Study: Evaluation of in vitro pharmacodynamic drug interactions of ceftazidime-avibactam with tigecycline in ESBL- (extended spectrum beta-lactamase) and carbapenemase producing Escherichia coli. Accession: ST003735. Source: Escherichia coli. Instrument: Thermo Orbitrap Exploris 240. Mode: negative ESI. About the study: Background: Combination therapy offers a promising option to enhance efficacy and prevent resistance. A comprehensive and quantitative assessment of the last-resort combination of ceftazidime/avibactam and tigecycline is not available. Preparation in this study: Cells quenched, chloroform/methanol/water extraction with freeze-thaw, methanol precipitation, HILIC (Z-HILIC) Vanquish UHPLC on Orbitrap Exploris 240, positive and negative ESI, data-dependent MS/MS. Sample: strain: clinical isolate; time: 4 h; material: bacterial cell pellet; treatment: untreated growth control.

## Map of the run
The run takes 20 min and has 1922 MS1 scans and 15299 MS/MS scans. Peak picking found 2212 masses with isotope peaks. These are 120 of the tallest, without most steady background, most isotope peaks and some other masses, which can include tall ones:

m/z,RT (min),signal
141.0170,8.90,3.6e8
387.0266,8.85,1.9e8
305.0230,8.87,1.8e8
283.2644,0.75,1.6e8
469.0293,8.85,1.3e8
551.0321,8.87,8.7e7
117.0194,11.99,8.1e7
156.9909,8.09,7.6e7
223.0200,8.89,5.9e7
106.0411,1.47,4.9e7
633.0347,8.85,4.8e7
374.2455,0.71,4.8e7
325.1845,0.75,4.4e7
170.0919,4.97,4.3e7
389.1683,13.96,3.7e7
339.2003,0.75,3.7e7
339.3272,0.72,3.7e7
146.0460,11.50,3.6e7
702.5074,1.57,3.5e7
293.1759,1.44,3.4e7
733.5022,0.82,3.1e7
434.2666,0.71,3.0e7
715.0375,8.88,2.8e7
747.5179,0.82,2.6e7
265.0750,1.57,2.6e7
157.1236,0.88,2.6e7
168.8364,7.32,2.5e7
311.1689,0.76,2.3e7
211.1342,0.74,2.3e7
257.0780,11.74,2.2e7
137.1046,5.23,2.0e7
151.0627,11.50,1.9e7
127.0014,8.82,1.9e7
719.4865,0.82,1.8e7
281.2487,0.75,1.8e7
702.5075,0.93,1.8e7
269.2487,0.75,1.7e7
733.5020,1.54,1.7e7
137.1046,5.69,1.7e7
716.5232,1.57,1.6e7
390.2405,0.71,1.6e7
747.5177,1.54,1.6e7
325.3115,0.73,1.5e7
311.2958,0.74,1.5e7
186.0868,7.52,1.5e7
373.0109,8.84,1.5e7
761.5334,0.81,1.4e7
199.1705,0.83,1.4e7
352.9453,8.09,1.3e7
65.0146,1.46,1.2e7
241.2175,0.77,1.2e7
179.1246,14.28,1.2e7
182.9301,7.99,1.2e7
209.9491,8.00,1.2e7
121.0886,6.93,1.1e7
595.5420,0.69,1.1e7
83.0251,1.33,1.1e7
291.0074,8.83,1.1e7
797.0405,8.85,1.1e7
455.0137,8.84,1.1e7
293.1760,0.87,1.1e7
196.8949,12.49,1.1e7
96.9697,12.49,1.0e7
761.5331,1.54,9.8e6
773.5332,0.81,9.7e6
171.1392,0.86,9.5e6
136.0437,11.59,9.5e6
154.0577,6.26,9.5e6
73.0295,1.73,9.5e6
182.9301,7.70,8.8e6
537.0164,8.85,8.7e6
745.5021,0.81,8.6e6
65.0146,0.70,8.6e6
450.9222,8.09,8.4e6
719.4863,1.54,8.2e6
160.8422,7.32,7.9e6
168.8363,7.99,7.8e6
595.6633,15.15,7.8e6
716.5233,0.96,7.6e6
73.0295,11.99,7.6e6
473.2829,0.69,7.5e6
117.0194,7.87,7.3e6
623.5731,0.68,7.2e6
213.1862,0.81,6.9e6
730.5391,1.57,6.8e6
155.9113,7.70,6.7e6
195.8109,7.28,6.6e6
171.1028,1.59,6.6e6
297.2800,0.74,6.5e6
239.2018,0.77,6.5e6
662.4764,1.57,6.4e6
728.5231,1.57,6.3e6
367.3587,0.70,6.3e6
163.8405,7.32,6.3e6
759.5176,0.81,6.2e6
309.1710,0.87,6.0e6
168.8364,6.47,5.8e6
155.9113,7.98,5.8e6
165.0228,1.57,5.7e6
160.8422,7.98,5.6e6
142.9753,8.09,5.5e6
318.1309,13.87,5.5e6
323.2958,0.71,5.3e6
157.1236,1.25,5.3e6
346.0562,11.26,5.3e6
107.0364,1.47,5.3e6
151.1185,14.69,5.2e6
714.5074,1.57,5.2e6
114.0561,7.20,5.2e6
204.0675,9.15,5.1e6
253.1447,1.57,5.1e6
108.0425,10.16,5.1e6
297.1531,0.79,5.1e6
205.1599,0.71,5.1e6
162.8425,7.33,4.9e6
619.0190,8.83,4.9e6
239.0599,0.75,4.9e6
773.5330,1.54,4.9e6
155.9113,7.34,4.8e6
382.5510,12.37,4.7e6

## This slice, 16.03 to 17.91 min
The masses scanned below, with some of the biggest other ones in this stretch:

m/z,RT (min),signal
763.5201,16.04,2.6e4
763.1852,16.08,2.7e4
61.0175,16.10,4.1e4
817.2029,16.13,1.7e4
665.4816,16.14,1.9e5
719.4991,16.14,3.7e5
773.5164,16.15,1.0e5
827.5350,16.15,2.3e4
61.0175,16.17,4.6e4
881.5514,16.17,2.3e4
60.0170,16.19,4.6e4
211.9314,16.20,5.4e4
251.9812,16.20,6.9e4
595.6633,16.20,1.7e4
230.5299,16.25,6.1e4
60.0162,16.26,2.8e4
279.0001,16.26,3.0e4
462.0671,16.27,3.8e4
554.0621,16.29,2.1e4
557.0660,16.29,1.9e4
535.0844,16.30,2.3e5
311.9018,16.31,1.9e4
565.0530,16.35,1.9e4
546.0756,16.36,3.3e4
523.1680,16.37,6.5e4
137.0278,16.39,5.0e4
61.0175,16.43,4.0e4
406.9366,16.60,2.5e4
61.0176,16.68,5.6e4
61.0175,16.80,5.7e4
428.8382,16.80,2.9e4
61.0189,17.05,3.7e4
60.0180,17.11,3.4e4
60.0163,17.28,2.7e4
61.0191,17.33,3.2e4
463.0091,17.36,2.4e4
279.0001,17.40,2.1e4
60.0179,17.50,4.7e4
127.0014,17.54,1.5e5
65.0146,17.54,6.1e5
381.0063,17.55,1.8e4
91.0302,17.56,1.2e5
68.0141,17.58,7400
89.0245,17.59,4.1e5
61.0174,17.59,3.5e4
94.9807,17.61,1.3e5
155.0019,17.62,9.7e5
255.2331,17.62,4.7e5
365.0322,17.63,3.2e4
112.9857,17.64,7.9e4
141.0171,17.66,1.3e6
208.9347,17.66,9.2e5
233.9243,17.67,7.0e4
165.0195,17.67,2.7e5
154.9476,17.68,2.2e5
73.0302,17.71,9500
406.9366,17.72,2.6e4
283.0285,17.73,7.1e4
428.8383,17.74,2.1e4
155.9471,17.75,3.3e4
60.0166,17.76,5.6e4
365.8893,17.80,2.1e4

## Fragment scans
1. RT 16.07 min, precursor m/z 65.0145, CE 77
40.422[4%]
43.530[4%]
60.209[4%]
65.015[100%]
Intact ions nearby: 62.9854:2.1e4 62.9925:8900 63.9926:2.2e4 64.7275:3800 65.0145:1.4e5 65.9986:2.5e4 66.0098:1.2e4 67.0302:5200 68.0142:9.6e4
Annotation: The ion is C3HN2-. This scan alone may not settle the call.

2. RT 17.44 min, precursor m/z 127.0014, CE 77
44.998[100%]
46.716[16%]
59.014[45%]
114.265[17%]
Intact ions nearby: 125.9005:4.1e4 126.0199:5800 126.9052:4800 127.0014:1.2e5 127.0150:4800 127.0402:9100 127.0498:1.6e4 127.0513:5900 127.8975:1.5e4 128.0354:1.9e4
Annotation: Likely salt cluster ion: C3H4O4Na-.

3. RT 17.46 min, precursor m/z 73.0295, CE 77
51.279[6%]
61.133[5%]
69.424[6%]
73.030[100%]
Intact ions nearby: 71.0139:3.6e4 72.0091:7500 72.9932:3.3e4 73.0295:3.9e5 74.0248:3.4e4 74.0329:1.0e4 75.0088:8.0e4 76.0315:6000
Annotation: Best ion formula, uncertain: C3H5O2-. This scan alone may not settle the call.

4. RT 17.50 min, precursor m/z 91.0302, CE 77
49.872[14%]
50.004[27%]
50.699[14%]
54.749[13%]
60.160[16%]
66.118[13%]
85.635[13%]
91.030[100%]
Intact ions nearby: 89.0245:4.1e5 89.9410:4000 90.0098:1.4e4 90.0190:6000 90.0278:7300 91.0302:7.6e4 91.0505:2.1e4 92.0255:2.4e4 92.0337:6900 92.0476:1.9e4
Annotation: The ion is C5H3N2-. This scan alone may not settle the call.

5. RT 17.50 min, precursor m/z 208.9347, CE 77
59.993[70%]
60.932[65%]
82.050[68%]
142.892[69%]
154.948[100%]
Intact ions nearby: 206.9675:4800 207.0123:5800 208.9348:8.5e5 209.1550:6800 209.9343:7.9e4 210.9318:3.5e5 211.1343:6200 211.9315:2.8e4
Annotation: Likely inorganic or metal-containing ion.

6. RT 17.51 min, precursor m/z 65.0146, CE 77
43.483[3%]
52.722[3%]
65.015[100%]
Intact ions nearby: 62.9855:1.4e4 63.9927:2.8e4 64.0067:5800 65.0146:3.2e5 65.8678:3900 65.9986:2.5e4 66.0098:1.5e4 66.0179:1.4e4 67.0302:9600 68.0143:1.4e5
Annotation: Best ion formula, uncertain: C3HN2-. This scan alone may not settle the call.

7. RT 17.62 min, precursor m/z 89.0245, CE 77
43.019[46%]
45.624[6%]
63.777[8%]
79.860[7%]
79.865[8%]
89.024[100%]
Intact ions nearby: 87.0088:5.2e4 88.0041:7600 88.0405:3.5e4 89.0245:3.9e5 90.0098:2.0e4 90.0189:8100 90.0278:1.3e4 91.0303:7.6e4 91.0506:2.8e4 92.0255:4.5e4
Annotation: The ion is C3H5O3-. This scan alone may not settle the call.
Peak formulas, by exact mass:
43.019 C2H3O- (loss of CH2O2)
89.024 precursor

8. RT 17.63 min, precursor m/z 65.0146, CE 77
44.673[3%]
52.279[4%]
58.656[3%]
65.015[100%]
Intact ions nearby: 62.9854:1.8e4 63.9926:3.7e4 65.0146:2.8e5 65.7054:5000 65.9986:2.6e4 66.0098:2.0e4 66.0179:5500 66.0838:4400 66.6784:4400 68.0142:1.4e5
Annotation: Best ion formula, uncertain: C3HN2-. This scan alone may not settle the call.

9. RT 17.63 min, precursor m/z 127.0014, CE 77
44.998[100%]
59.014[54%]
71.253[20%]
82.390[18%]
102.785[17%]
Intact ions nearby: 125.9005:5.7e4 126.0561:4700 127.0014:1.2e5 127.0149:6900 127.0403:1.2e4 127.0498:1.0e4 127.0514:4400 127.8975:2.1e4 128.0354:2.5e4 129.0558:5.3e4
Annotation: Likely salt cluster ion: C3H4O4Na-.

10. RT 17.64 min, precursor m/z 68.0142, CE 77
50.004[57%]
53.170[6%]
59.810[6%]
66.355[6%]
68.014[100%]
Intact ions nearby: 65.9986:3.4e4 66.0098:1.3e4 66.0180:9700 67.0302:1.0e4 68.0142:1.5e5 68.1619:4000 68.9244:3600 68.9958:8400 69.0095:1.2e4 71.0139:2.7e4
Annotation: Ion C3H2NO-, likely [M-H]- of C3H3NO; structure open. This scan alone may not settle the call.
Peak formulas, by exact mass:
50.004 C3N- (loss of H2O)
68.014 precursor

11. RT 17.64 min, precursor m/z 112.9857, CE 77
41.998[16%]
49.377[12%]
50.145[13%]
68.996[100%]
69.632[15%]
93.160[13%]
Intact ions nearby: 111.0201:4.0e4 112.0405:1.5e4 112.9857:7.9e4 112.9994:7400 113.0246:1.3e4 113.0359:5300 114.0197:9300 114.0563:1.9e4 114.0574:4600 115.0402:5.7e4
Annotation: Tentatively Trifluoroacetic acid, O=C(O)C(F)(F)F or a related isomer (C2HF3O2, [M-H]-). Likely class: Carboxylic acids and derivatives.
Structure candidates for C2HF3O2 [M-H]-, most likely first:
Trifluoroacetic acid, O=C(O)C(F)(F)F 49%
other 51%
Peak formulas, by exact mass:
68.996 CF3- (loss of CO2)

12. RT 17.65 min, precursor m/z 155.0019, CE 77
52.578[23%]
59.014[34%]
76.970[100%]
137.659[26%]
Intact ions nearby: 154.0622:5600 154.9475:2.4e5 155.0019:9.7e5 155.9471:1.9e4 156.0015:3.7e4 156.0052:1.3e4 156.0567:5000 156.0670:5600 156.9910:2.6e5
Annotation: Best ion formula, uncertain: C3H7O5S-.
Structure candidates, most likely first:
LLQ, O=S(=O)(O)CC(O)CO as [M-H]- 6%
methyl hydroxymethanesulfinate, COS(=O)CO as [M+HCOO]- 4%
1,2,3-trihydroxypropane-1-sulfinic acid, O=S(O)C(O)C(O)CO as [M-H]- 4%
other 86%
Peak formulas, by exact mass:
59.014 C2H3O2- (loss of CH4O3S)
76.970 CHO2S- (loss of C2H6O3)

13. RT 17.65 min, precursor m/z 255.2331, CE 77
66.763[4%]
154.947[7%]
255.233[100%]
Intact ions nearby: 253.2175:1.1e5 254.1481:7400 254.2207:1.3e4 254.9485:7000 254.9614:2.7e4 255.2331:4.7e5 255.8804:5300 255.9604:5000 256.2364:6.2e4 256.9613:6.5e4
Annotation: The ion is C16H31O2-. This scan alone may not settle the call.

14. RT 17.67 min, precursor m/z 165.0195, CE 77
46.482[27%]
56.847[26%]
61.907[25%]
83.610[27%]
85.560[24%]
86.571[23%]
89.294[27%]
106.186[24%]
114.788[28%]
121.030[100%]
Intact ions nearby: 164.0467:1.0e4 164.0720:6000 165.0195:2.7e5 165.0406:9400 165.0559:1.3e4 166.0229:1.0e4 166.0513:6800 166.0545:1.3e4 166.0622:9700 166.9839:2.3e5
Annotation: The ion is C8H5O4-. This scan alone may not settle the call. Much of the strong signal is not assigned to this ion.

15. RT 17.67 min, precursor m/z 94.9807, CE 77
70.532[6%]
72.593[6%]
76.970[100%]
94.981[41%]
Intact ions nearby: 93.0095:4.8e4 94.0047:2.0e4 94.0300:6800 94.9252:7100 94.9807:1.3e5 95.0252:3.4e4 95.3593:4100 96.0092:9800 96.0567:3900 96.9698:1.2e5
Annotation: Ion CH3O3S-, likely [M-H]- of CH4O3S; structure open. This scan alone may not settle the call.
Structure candidates for CH4O3S [M-H]-, most likely first:
Methanesulfonic acid, CS(=O)(=O)O 29%
C=S(=O)(O)O 5%
other 66%
Peak formulas, by exact mass:
76.970 CHO2S- (loss of H2O)
94.981 precursor

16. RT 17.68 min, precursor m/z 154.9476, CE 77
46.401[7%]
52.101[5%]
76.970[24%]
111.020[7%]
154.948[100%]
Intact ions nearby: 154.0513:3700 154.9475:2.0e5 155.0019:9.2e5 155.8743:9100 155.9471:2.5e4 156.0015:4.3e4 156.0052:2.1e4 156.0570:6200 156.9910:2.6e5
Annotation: Best ion formula, uncertain: C2H3O4S2-. This scan alone may not settle the call. The spectrum may be mixed.
Peak formulas, by exact mass:
76.970 CHO2S- (loss of CH2O2S)
154.948 precursor

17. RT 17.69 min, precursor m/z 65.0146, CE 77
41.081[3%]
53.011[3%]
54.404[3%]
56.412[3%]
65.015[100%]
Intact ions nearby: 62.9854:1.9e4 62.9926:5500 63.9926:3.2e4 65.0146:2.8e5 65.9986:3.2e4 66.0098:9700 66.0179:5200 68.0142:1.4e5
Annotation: Best ion formula, uncertain: C3HN2-. This scan alone may not settle the call.

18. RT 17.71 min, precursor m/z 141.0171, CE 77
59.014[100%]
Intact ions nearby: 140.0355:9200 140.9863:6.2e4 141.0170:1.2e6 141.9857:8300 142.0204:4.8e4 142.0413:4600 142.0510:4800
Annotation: Best ion formula, uncertain: C4H6NaO4-. This ion alone may not settle the call.
Peak formulas, by exact mass:
59.014 C2H3O2- (loss of C2H3NaO2)

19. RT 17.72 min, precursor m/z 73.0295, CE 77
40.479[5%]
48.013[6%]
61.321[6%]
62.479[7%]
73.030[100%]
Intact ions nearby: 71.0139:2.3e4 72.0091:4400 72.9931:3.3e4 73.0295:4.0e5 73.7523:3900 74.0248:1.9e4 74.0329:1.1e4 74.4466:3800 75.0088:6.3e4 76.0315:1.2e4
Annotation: The ion is C3H5O2-. This scan alone may not settle the call.

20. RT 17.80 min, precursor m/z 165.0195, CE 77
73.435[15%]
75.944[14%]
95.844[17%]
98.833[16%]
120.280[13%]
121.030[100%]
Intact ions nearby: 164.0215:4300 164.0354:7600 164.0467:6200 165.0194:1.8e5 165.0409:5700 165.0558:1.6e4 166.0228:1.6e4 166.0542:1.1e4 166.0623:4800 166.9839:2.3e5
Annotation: Ion C8H5O4-, likely [M-H]- of C8H6O4; structure open. This scan alone may not settle the call.
Peak formulas, by exact mass:
121.030 C7H5O2- (loss of CO2)

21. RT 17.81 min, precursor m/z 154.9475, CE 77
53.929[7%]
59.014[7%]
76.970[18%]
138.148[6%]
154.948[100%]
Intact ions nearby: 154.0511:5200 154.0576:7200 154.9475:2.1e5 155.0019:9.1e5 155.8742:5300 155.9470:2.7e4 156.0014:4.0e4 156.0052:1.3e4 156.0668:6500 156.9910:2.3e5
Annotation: The ion is C2H3O4S2-. This scan alone may not settle the call. The spectrum may be mixed.
Peak formulas, by exact mass:
59.014 C2H3O2- (loss of O2S2)
76.970 CHO2S- (loss of CH2O2S)
154.948 precursor

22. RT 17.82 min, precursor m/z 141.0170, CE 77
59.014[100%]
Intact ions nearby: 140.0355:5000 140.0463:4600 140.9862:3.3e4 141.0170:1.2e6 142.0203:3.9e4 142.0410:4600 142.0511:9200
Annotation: Best ion formula, uncertain: C4H6NaO4-. This ion alone may not settle the call.
Peak formulas, by exact mass:
59.014 C2H3O2- (loss of C2H3NaO2)

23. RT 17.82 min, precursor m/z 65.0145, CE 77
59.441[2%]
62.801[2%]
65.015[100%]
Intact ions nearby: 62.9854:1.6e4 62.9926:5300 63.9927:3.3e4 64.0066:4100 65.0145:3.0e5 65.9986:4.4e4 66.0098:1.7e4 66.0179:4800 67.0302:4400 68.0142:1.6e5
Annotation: The ion is C3HN2-. This scan alone may not settle the call.

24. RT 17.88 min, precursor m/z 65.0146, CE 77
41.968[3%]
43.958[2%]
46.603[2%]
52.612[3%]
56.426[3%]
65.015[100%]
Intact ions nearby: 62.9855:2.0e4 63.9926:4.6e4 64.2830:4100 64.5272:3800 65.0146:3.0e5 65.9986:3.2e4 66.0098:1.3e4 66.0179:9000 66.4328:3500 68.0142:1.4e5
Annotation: The ion is C3HN2-. This scan alone may not settle the call.

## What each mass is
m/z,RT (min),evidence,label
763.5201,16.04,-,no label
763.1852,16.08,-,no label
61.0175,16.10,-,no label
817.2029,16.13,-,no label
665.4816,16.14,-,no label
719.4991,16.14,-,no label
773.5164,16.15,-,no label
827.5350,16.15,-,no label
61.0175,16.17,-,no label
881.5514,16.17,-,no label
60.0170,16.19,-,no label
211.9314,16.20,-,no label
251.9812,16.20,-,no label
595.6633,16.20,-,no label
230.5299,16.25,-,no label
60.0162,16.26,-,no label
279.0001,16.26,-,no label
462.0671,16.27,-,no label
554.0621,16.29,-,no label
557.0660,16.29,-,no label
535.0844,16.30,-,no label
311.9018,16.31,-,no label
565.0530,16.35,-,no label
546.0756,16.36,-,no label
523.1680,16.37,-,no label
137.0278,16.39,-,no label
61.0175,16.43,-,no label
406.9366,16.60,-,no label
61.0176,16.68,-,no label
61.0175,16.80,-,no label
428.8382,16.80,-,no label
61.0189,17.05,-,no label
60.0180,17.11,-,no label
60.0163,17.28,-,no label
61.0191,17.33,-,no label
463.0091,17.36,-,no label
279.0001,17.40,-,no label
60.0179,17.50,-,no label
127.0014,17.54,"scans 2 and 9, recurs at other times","probably a salt cluster ion (perhaps background, or a peak's tail)"
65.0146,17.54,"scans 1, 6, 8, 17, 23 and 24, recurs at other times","probably C3HN2- (perhaps background, or a peak's tail)"
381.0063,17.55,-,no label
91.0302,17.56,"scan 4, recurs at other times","probably C5H3N2- (perhaps background, or a peak's tail)"
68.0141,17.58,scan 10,probably C3H3NO [M-H]-
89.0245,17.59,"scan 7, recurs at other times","probably C3H5O3- (perhaps background, or a peak's tail)"
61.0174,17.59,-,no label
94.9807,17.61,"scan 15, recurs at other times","probably CH4O3S [M-H]- (perhaps background, or a peak's tail)"
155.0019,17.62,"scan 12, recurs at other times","tentatively C3H7O5S- (perhaps background, or a peak's tail)"
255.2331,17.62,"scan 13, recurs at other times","probably C16H31O2- (perhaps background, or a peak's tail)"
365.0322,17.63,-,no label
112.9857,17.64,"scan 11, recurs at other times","tentatively Trifluoroacetic acid or an isomer, C2HF3O2 [M-H]-, usually a lab contaminant (perhaps background, or a peak's tail)"
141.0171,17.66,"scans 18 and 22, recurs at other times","tentatively C4H6NaO4- (perhaps background, or a peak's tail)"
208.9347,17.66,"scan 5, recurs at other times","probably an inorganic or metal-containing ion (perhaps background, or a peak's tail)"
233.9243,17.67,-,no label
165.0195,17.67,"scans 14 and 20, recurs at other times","probably C8H6O4 [M-H]- (perhaps background, or a peak's tail)"
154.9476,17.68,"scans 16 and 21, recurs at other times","tentatively C2H3O4S2- (the spectrum may be mixed) (perhaps background, or a peak's tail)"
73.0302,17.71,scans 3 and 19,tentatively C3H5O2-
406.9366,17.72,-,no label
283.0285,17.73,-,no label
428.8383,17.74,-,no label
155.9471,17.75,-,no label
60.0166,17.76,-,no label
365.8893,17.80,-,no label